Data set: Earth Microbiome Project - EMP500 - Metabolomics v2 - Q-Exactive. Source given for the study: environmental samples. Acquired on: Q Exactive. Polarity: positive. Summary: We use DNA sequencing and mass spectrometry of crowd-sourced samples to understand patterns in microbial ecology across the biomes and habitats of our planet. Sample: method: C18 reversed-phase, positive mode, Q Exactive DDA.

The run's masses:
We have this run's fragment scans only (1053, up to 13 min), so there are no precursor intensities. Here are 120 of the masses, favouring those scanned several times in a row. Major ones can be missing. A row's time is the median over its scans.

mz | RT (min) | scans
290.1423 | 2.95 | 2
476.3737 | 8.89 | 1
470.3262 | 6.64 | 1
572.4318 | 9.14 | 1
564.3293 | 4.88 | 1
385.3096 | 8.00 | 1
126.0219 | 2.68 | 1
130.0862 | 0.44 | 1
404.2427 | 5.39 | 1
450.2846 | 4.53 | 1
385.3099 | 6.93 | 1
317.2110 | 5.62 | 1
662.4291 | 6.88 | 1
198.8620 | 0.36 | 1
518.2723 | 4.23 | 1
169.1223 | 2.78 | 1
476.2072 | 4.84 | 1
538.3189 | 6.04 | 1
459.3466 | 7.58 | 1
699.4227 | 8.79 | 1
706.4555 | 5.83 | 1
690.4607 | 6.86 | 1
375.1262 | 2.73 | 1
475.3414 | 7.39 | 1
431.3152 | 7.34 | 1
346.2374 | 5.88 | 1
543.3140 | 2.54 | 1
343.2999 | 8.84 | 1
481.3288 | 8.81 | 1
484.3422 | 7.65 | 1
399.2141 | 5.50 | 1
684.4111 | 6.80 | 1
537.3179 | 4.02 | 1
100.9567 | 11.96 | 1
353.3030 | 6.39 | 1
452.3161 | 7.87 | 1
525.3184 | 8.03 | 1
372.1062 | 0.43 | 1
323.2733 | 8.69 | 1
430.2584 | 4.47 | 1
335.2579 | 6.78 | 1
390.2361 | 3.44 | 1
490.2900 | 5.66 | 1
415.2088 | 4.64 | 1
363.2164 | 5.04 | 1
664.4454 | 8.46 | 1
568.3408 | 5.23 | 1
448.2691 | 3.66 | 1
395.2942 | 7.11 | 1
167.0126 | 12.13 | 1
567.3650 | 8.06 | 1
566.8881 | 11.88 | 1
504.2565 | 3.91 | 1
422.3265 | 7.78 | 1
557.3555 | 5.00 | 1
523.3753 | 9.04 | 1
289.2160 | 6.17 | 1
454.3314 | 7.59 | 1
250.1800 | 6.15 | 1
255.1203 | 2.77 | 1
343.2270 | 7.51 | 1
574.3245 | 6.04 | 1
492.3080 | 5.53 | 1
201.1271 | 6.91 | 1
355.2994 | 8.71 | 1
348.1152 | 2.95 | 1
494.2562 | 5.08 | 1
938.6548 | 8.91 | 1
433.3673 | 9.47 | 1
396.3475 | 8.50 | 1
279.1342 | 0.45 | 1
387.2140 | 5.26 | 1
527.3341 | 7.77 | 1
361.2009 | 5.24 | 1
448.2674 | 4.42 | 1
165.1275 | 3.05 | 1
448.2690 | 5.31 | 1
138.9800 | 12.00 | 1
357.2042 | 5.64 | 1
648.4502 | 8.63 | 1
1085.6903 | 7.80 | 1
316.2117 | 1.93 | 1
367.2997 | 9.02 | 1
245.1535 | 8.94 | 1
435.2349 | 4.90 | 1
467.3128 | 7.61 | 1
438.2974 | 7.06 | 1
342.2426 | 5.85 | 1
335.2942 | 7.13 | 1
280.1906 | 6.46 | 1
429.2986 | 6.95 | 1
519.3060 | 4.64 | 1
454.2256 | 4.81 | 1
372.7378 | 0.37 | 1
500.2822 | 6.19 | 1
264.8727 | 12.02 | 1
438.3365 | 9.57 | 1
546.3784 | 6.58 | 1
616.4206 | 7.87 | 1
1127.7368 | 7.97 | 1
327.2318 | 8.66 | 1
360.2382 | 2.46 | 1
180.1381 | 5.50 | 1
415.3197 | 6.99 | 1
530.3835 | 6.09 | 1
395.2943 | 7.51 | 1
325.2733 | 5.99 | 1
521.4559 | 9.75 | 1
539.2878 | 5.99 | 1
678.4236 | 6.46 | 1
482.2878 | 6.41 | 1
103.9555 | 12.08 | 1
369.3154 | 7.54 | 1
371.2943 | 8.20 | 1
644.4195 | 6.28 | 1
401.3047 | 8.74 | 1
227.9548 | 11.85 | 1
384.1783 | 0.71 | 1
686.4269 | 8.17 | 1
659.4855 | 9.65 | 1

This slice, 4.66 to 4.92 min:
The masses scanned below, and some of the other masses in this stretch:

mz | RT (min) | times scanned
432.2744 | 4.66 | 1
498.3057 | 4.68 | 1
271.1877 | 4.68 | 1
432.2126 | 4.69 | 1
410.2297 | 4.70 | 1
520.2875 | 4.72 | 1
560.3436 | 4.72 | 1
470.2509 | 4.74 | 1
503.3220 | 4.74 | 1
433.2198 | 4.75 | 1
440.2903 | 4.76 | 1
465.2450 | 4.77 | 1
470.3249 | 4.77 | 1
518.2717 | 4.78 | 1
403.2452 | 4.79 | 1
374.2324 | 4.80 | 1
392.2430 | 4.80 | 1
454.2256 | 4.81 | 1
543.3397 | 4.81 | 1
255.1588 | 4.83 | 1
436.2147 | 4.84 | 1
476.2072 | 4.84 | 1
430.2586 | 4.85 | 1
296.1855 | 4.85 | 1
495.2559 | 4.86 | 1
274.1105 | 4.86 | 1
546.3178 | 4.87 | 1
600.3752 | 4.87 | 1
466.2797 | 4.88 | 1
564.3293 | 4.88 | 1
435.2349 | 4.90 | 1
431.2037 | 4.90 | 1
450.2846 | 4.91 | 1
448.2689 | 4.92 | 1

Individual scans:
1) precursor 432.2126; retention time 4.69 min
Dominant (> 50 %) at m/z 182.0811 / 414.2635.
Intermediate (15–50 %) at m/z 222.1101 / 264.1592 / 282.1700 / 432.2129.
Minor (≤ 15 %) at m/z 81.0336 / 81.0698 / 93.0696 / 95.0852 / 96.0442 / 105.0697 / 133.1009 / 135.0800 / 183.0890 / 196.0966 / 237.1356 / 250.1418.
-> Small ions: 135.0800 C9H11O+, 105.0697 C8H9+, 81.0336 C5H5O+.

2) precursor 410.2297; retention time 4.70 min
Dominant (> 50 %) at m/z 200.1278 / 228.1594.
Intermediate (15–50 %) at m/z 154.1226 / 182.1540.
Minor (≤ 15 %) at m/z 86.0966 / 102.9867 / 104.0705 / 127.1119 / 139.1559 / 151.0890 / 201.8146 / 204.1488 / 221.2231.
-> Tentative formulas, best first: C18H37NO7P+ 0.67; C23H33NNaO4+ 0.09. The first would be C18H36NO7P as [M+H]+. If C18H37NO7P+: fragment formulas: 228.1594 C12H22NO3+, 200.1278 C10H18NO3+, 182.1540 C11H20NO+, 154.1226 C9H16NO+, 127.1119 C8H15O+, 104.0705 C4H10NO2+, 86.0966 C5H12N+.

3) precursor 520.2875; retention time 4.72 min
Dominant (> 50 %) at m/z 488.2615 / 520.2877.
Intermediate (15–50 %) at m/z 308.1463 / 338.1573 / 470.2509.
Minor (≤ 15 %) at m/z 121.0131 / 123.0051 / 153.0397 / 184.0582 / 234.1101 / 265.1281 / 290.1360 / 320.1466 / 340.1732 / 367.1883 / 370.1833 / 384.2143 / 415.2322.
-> Ion C26H43NNaO8+, likely [M+Na]+ of C26H43NO8; structure open.
Annotated peaks:
- 123.0051 C4H4NaO3+
- 153.0397 C4H9O6+
- 184.0582 C6H11NNaO4+
- 234.1101 C11H17NNaO3+
- 265.1281 C11H21O7+
- 290.1360 C14H21NNaO4+
- 308.1463 C14H23NNaO5+
- 320.1466 C15H23NNaO5+
- 338.1573 C15H25NNaO6+
- 340.1732 C15H27NNaO6+
- 370.1833 C16H29NNaO7+
- 384.2143 C21H31NNaO4+
- 415.2322 C21H35O8+
- 488.2615 C25H39NNaO7+ (CH4O lost)
- 520.2877 precursor

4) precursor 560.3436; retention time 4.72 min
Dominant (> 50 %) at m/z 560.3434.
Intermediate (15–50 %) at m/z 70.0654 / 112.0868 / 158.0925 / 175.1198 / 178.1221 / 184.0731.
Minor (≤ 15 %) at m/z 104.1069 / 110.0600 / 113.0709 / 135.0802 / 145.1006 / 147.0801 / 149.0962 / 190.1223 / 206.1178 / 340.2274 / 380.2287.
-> Tentative formulas, best first: C29H46N5O6+ 0.17. Small ions: 158.0925 C6H12N3O2+, 149.0962 C10H13O+, 147.0801 C10H11O+, 135.0802 C9H11O+, 113.0709 C5H9N2O+, 112.0868 C5H10N3+, 110.0600 C6H8NO+, 104.1069 C5H14NO+, 70.0654 C4H8N+. Often a marker: 104.1069 (choline), 70.0654 (proline immonium); isomers are possible.

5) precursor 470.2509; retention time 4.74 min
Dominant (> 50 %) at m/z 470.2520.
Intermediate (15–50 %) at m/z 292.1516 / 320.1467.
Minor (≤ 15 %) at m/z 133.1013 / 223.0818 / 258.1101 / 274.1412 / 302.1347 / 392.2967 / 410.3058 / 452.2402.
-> Ion C25H37NNaO6+, likely [M+Na]+ of C25H37NO6; structure open.
Annotated peaks:
- 258.1101 C13H17NNaO3+
- 274.1412 C14H21NNaO3+
- 292.1516 C14H23NNaO4+
- 320.1467 C15H23NNaO5+
- 452.2402 C25H35NNaO5+ (H2O lost)
- 470.2520 precursor

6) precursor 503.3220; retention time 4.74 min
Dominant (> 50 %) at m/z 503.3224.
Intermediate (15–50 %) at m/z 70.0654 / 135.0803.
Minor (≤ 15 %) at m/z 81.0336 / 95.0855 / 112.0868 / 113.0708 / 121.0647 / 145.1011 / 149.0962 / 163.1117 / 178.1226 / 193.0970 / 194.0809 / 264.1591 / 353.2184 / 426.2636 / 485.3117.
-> Tentative formulas, best first: C27H43N4O5+ 0.44. Precursor loses H2O to 485.3117. Small ions: 163.1117 C11H15O+, 149.0962 C10H13O+, 145.1011 C11H13+, 135.0803 C9H11O+, 121.0647 C8H9O+, 113.0708 C5H9N2O+, 112.0868 C5H10N3+, 95.0855 C7H11+, 81.0336 C5H5O+, 70.0654 C4H8N+. Often a marker: 70.0654 (proline immonium); isomers are possible.

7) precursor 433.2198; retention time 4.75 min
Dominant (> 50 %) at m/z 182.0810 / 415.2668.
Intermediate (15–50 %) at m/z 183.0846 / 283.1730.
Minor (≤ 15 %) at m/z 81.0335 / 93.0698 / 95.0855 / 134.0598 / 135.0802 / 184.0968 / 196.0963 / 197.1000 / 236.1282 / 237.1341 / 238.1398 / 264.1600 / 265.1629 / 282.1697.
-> Ion formula C22H34NaO7+; adduct and structure open. This scan alone may not settle the call.

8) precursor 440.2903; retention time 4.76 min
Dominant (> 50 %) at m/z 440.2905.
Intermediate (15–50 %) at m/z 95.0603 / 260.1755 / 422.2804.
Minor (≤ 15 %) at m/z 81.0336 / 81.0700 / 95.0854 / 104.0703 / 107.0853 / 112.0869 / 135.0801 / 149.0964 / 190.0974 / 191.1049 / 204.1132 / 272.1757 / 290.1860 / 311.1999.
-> Ion C26H38N3O3+, likely [M+H]+ of C26H37N3O3; structure open.
Annotated peaks:
- 81.0336 C5H5O+
- 81.0700 C6H9+
- 95.0603 C5H7N2+
- 95.0854 C7H11+
- 104.0703 C4H10NO2+
- 107.0853 C8H11+
- 112.0869 C5H10N3+
- 135.0801 C9H11O+
- 149.0964 C10H13O+
- 190.0974 C10H12N3O+
- 191.1049 C10H13N3O+•
- 204.1132 C11H14N3O+
- 260.1755 C15H22N3O+
- 272.1757 C16H22N3O+
- 290.1860 C16H24N3O2+
- 311.1999 C21H27O2+
- 422.2804 C26H36N3O2+ (H2O lost)
- 440.2905 precursor

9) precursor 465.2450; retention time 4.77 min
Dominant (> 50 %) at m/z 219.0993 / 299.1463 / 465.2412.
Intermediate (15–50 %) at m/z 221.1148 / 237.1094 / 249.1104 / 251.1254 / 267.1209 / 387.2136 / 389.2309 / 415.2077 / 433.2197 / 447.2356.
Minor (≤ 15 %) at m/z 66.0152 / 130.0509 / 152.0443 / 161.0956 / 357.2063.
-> Tentative formulas, best first: C23H38NaO8+ 0.26. Precursor loses H2O to 447.2356, CH4O to 433.2197. Small ions: 161.0956 C11H13O+.

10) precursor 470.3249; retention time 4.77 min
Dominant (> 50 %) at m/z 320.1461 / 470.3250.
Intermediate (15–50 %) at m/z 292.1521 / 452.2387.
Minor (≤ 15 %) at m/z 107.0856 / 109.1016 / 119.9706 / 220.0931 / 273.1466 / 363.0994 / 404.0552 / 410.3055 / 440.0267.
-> Tentative composition C29H44NO4+. This scan alone may not settle the call.

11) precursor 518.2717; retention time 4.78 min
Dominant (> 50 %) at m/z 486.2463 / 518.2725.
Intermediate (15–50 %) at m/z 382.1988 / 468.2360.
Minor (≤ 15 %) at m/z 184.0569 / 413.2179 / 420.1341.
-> Tentative composition C26H41NNaO8+.
Annotated peaks:
- 382.1988 C21H29NNaO4+
- 413.2179 C21H33O8+
- 486.2463 C25H37NNaO7+ (CH4O lost)
- 518.2725 precursor

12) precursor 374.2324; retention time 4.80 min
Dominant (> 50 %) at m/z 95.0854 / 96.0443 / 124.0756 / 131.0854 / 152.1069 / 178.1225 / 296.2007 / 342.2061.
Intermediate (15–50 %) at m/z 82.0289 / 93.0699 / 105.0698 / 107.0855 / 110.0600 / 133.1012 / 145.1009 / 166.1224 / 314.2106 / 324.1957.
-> Ion formula C22H32NO4+; adduct and structure open.
Annotated peaks:
- 82.0289 C4H4NO+
- 93.0699 C7H9+
- 95.0854 C7H11+
- 96.0443 C5H6NO+
- 105.0698 C8H9+
- 107.0855 C8H11+
- 110.0600 C6H8NO+
- 124.0756 C7H10NO+
- 131.0854 C10H11+
- 145.1009 C11H13+
- 152.1069 C9H14NO+
- 166.1224 C10H16NO+
- 178.1225 C11H16NO+
- 296.2007 C20H26NO+ (C2H6O3 lost)
- 314.2106 C20H28NO2+ (C2H4O2 lost)
- 324.1957 C21H26NO2+
- 342.2061 C21H28NO3+ (CH4O lost)

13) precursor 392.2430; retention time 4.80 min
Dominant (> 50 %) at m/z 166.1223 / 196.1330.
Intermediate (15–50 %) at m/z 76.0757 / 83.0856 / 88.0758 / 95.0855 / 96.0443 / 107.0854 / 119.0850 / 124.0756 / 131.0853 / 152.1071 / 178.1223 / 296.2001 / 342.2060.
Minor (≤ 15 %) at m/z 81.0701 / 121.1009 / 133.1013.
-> Ion C22H34NO5+, likely [M+H]+ of C22H33NO5; structure open.
Annotated peaks:
- 76.0757 C3H10NO+
- 81.0701 C6H9+
- 83.0856 C6H11+
- 88.0758 C4H10NO+
- 95.0855 C7H11+
- 96.0443 C5H6NO+
- 107.0854 C8H11+
- 119.0850 C9H11+
- 124.0756 C7H10NO+
- 131.0853 C10H11+
- 152.1071 C9H14NO+
- 166.1223 C10H16NO+
- 178.1223 C11H16NO+
- 196.1330 C11H18NO2+
- 296.2001 C20H26NO+
- 342.2060 C21H28NO3+

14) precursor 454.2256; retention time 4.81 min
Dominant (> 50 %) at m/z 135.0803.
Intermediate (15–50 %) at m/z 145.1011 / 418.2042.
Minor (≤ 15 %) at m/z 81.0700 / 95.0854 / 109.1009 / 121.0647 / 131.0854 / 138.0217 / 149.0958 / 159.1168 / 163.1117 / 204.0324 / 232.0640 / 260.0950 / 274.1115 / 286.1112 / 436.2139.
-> Tentative composition C23H36NO6S+.
Annotated peaks:
- 81.0700 C6H9+
- 95.0854 C7H11+
- 109.1009 C8H13+
- 121.0647 C8H9O+
- 131.0854 C10H11+
- 135.0803 C9H11O+
- 138.0217 C3H8NO3S+
- 145.1011 C11H13+
- 149.0958 C10H13O+
- 159.1168 C12H15+
- 163.1117 C11H15O+
- 204.0324 C7H10NO4S+
- 232.0640 C9H14NO4S+
- 260.0950 C11H18NO4S+
- 274.1115 C12H20NO4S+
- 286.1112 C13H20NO4S+
- 418.2042 C23H32NO4S+ (2 H2O lost)
- 436.2139 C23H34NO5S+ (H2O lost)

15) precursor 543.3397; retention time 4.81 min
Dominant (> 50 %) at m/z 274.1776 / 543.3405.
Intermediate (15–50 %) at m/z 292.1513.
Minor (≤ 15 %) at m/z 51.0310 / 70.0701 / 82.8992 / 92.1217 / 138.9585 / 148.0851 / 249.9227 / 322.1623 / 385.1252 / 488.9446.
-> Tentative composition C24H52N2O9P+. Another ion of the same compound would help confirm this.

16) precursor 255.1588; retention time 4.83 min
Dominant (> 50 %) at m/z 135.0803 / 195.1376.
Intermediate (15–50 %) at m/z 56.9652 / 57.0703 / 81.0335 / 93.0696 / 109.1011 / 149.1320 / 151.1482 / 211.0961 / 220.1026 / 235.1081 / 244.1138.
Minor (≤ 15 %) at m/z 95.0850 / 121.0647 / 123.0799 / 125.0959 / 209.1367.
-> Tentative composition C14H23O4+.
Annotated peaks:
- 57.0703 C4H9+
- 81.0335 C5H5O+
- 93.0696 C7H9+
- 95.0850 C7H11+
- 109.1011 C8H13+
- 121.0647 C8H9O+
- 123.0799 C8H11O+
- 125.0959 C8H13O+
- 135.0803 C9H11O+
- 149.1320 C11H17+
- 151.1482 C11H19+
- 195.1376 C12H19O2+ (C2H4O2 lost)
- 211.0961 C11H15O4+ (C3H8 lost)

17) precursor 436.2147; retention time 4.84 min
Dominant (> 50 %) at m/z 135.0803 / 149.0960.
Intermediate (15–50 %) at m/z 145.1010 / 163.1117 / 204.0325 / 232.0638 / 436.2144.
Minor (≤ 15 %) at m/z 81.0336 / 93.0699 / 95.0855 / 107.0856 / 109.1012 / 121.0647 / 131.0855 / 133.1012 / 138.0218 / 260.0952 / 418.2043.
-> Tentative composition C23H34NO5S+.
Annotated peaks:
- 81.0336 C5H5O+
- 93.0699 C7H9+
- 95.0855 C7H11+
- 107.0856 C8H11+
- 109.1012 C8H13+
- 121.0647 C8H9O+
- 131.0855 C10H11+
- 135.0803 C9H11O+
- 138.0218 C3H8NO3S+
- 145.1010 C11H13+
- 149.0960 C10H13O+
- 163.1117 C11H15O+
- 204.0325 C7H10NO4S+
- 232.0638 C9H14NO4S+
- 260.0952 C11H18NO4S+
- 418.2043 C23H32NO4S+ (H2O lost)
- 436.2144 precursor

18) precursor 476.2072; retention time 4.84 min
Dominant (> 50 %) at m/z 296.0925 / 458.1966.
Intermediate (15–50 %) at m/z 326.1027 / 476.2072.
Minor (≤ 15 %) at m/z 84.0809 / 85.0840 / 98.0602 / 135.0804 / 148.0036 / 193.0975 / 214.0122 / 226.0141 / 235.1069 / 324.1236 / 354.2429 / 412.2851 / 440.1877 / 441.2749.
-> Tentative composition C23H35NNaO6S+. Another ion of the same compound would help confirm this.
Annotated peaks:
- 84.0809 C5H10N+
- 135.0804 C9H11O+
- 296.0925 C12H19NNaO4S+
- 324.1236 C14H23NNaO4S+
- 326.1027 C13H21NNaO5S+
- 458.1966 C23H33NNaO5S+ (H2O lost)
- 476.2072 precursor

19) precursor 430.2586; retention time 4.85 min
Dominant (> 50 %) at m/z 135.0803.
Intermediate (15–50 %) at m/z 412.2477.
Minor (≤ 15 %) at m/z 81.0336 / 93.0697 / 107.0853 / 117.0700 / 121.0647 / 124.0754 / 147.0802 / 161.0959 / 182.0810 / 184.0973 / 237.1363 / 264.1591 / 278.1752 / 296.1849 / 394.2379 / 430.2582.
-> Ion formula C25H36NO5+; adduct and structure open.
Annotated peaks:
- 121.0647 C8H9O+
- 135.0803 C9H11O+
- 161.0959 C11H13O+
- 182.0810 C9H12NO3+
- 412.2477 C25H34NO4+ (H2O lost)
- 430.2582 precursor

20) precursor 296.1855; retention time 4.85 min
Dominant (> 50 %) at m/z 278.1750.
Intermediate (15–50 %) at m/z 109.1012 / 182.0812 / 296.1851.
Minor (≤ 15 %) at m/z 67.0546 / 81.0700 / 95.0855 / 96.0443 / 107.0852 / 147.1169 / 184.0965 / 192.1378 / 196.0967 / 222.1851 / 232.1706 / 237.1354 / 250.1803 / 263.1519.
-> Ion C16H26NO4+, likely [M+H]+ of C16H25NO4; structure open.
Annotated peaks:
- 67.0546 C5H7+
- 109.1012 C8H13+
- 147.1169 C11H15+
- 182.0812 C9H12NO3+
- 196.0967 C10H14NO3+
- 250.1803 C15H24NO2+ (CH2O2 lost)
- 278.1750 C16H24NO3+ (H2O lost)
- 296.1851 precursor

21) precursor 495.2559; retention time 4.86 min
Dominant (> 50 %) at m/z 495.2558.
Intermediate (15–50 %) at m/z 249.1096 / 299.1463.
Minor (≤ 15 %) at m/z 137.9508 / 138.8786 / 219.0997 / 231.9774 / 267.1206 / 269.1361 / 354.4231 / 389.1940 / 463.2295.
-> Ion C24H40NaO9+, likely [M+Na]+ of C24H40O9; structure open.
Annotated peaks:
- 249.1096 C12H18NaO4+
- 269.1361 C12H22NaO5+
- 299.1463 C13H24NaO6+
- 389.1940 C20H30NaO6+
- 463.2295 C23H36NaO8+ (CH4O lost)
- 495.2558 precursor

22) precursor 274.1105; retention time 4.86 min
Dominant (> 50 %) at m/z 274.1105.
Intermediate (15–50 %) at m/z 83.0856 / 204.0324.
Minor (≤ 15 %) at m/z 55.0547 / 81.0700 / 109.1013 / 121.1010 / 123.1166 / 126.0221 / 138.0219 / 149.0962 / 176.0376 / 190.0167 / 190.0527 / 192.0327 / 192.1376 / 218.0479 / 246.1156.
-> Tentative formulas, best first: C12H20NO4S+ 0.63. The first would be C12H19NO4S as [M+H]+. If C12H20NO4S+: fragments: 246.1156 C11H20NO3S+, 218.0479 C8H12NO4S+, 204.0324 C7H10NO4S+, 192.1376 C12H18NO+, 192.0327 C6H10NO4S+, 190.0527 C7H12NO3S+, 190.0167 C6H8NO4S+, 176.0376 C6H10NO3S+, 149.0962 C10H13O+, 138.0219 C3H8NO3S+, 126.0221 C2H8NO3S+, 109.1013 C8H13+, 83.0856 C6H11+, 81.0700 C6H9+, 55.0547 C4H7+. Precursor loses CO to 246.1156, C4H8 to 218.0479.

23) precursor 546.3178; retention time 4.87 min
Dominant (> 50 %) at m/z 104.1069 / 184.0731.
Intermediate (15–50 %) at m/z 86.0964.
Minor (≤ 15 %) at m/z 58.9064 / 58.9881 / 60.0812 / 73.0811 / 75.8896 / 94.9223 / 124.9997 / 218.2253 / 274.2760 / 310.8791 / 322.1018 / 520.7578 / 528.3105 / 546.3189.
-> Tentative formulas, best first: C27H49NO8P+ 0.76. The first would be C27H48NO8P as [M+H]+. If C27H49NO8P+: fragment formulas: 184.0731 C5H15NO4P+, 124.9997 C2H6O4P+, 104.1069 C5H14NO+, 86.0964 C5H12N+.

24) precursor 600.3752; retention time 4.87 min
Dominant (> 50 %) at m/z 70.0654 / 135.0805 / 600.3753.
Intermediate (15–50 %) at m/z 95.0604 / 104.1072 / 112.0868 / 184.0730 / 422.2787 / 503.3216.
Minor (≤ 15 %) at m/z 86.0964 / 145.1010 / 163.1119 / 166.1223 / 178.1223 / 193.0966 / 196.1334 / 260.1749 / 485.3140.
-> Tentative formulas, best first: C32H50N5O6+ 0.16. Small ions: 166.1223 C10H16NO+, 163.1119 C11H15O+, 145.1010 C11H13+, 135.0805 C9H11O+, 112.0868 C5H10N3+, 104.1072 C5H14NO+, 95.0604 C5H7N2+, 86.0964 C5H12N+, 70.0654 C4H8N+. Often a marker: 104.1072 (choline), 70.0654 (proline immonium); isomers are possible.

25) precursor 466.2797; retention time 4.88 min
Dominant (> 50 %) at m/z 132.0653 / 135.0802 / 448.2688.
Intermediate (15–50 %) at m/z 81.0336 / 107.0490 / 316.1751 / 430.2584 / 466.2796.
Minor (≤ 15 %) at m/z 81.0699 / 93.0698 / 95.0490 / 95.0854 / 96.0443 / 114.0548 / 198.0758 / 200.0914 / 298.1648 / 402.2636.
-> Ion formula C25H40NO7+; adduct and structure open.
Annotated peaks:
- 81.0336 C5H5O+
- 81.0699 C6H9+
- 93.0698 C7H9+
- 95.0490 C6H7O+
- 95.0854 C7H11+
- 96.0443 C5H6NO+
- 107.0490 C7H7O+
- 114.0548 C5H8NO2+
- 132.0653 C5H10NO3+
- 135.0802 C9H11O+
- 198.0758 C9H12NO4+
- 200.0914 C9H14NO4+
- 298.1648 C15H24NO5+
- 316.1751 C15H26NO6+
- 402.2636 C24H36NO4+ (CH2O2 + H2O lost)
- 430.2584 C25H36NO5+ (2 H2O lost)
- 448.2688 C25H38NO6+ (H2O lost)
- 466.2796 precursor

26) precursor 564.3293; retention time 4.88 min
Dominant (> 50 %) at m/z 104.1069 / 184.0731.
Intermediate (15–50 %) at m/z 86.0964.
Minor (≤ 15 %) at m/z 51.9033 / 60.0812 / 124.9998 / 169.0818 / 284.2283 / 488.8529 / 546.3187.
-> Ion C27H51NO9P+, likely [M+H]+ of C27H50NO9P; structure open.
Annotated peaks:
- 60.0812 C3H10N+
- 86.0964 C5H12N+
- 104.1069 C5H14NO+
- 124.9998 C2H6O4P+
- 184.0731 C5H15NO4P+
- 546.3187 C27H49NO8P+ (H2O lost)

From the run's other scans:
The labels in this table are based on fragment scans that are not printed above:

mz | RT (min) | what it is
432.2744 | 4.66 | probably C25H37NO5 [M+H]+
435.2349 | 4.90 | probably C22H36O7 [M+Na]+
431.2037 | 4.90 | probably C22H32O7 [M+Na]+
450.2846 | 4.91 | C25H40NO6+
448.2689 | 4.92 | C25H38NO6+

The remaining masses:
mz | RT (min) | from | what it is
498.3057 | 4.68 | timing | probably [M+H]+ of the molecule that gives 520.2875 (C26H43NO8)
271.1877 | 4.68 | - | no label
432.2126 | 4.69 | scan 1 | no label
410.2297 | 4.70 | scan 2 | no label
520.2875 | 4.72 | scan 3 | probably C26H43NO8 [M+Na]+
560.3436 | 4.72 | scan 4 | no label
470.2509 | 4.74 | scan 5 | probably C25H37NO6 [M+Na]+
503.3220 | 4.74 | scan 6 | no label
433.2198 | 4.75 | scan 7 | probably C22H34NaO7+
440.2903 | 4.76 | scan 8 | probably C26H37N3O3 [M+H]+
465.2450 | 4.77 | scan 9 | no label
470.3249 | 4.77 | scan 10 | tentatively C29H44NO4+
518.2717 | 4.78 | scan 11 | tentatively C26H41NNaO8+
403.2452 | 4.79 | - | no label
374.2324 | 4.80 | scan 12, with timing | probably [M+H-H2O]+ of the molecule that gives 392.2430 (C22H33NO5)
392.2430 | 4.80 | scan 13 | probably C22H33NO5 [M+H]+
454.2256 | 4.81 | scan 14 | tentatively C23H36NO6S+
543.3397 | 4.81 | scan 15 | tentatively C24H52N2O9P+
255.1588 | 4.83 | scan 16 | tentatively C14H23O4+
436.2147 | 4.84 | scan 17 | tentatively C23H34NO5S+
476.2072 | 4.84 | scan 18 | tentatively C23H35NNaO6S+
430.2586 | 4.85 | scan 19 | C25H36NO5+
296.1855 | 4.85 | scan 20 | probably C16H25NO4 [M+H]+
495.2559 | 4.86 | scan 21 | probably C24H40O9 [M+Na]+
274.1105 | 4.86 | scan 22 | no label
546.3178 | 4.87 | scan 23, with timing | probably [M+H-H2O]+ of the molecule that gives 564.3293 (C27H50NO9P)
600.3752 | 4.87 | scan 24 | no label
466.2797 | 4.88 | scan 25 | C25H40NO7+
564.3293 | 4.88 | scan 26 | probably C27H50NO9P [M+H]+

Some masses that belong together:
- At 4.72 min, 2 masses probably come from one molecule, C26H43NO8: 520.2875 [M+Na]+ and 498.3057 [M+H]+.
- At 4.80 min, 2 masses probably come from one molecule, C22H33NO5: 392.2430 [M+H]+ and 374.2324 [M+H-H2O]+.
- At 4.88 min, 2 masses probably come from one molecule, C27H50NO9P: 564.3293 [M+H]+ and 546.3178 [M+H-H2O]+.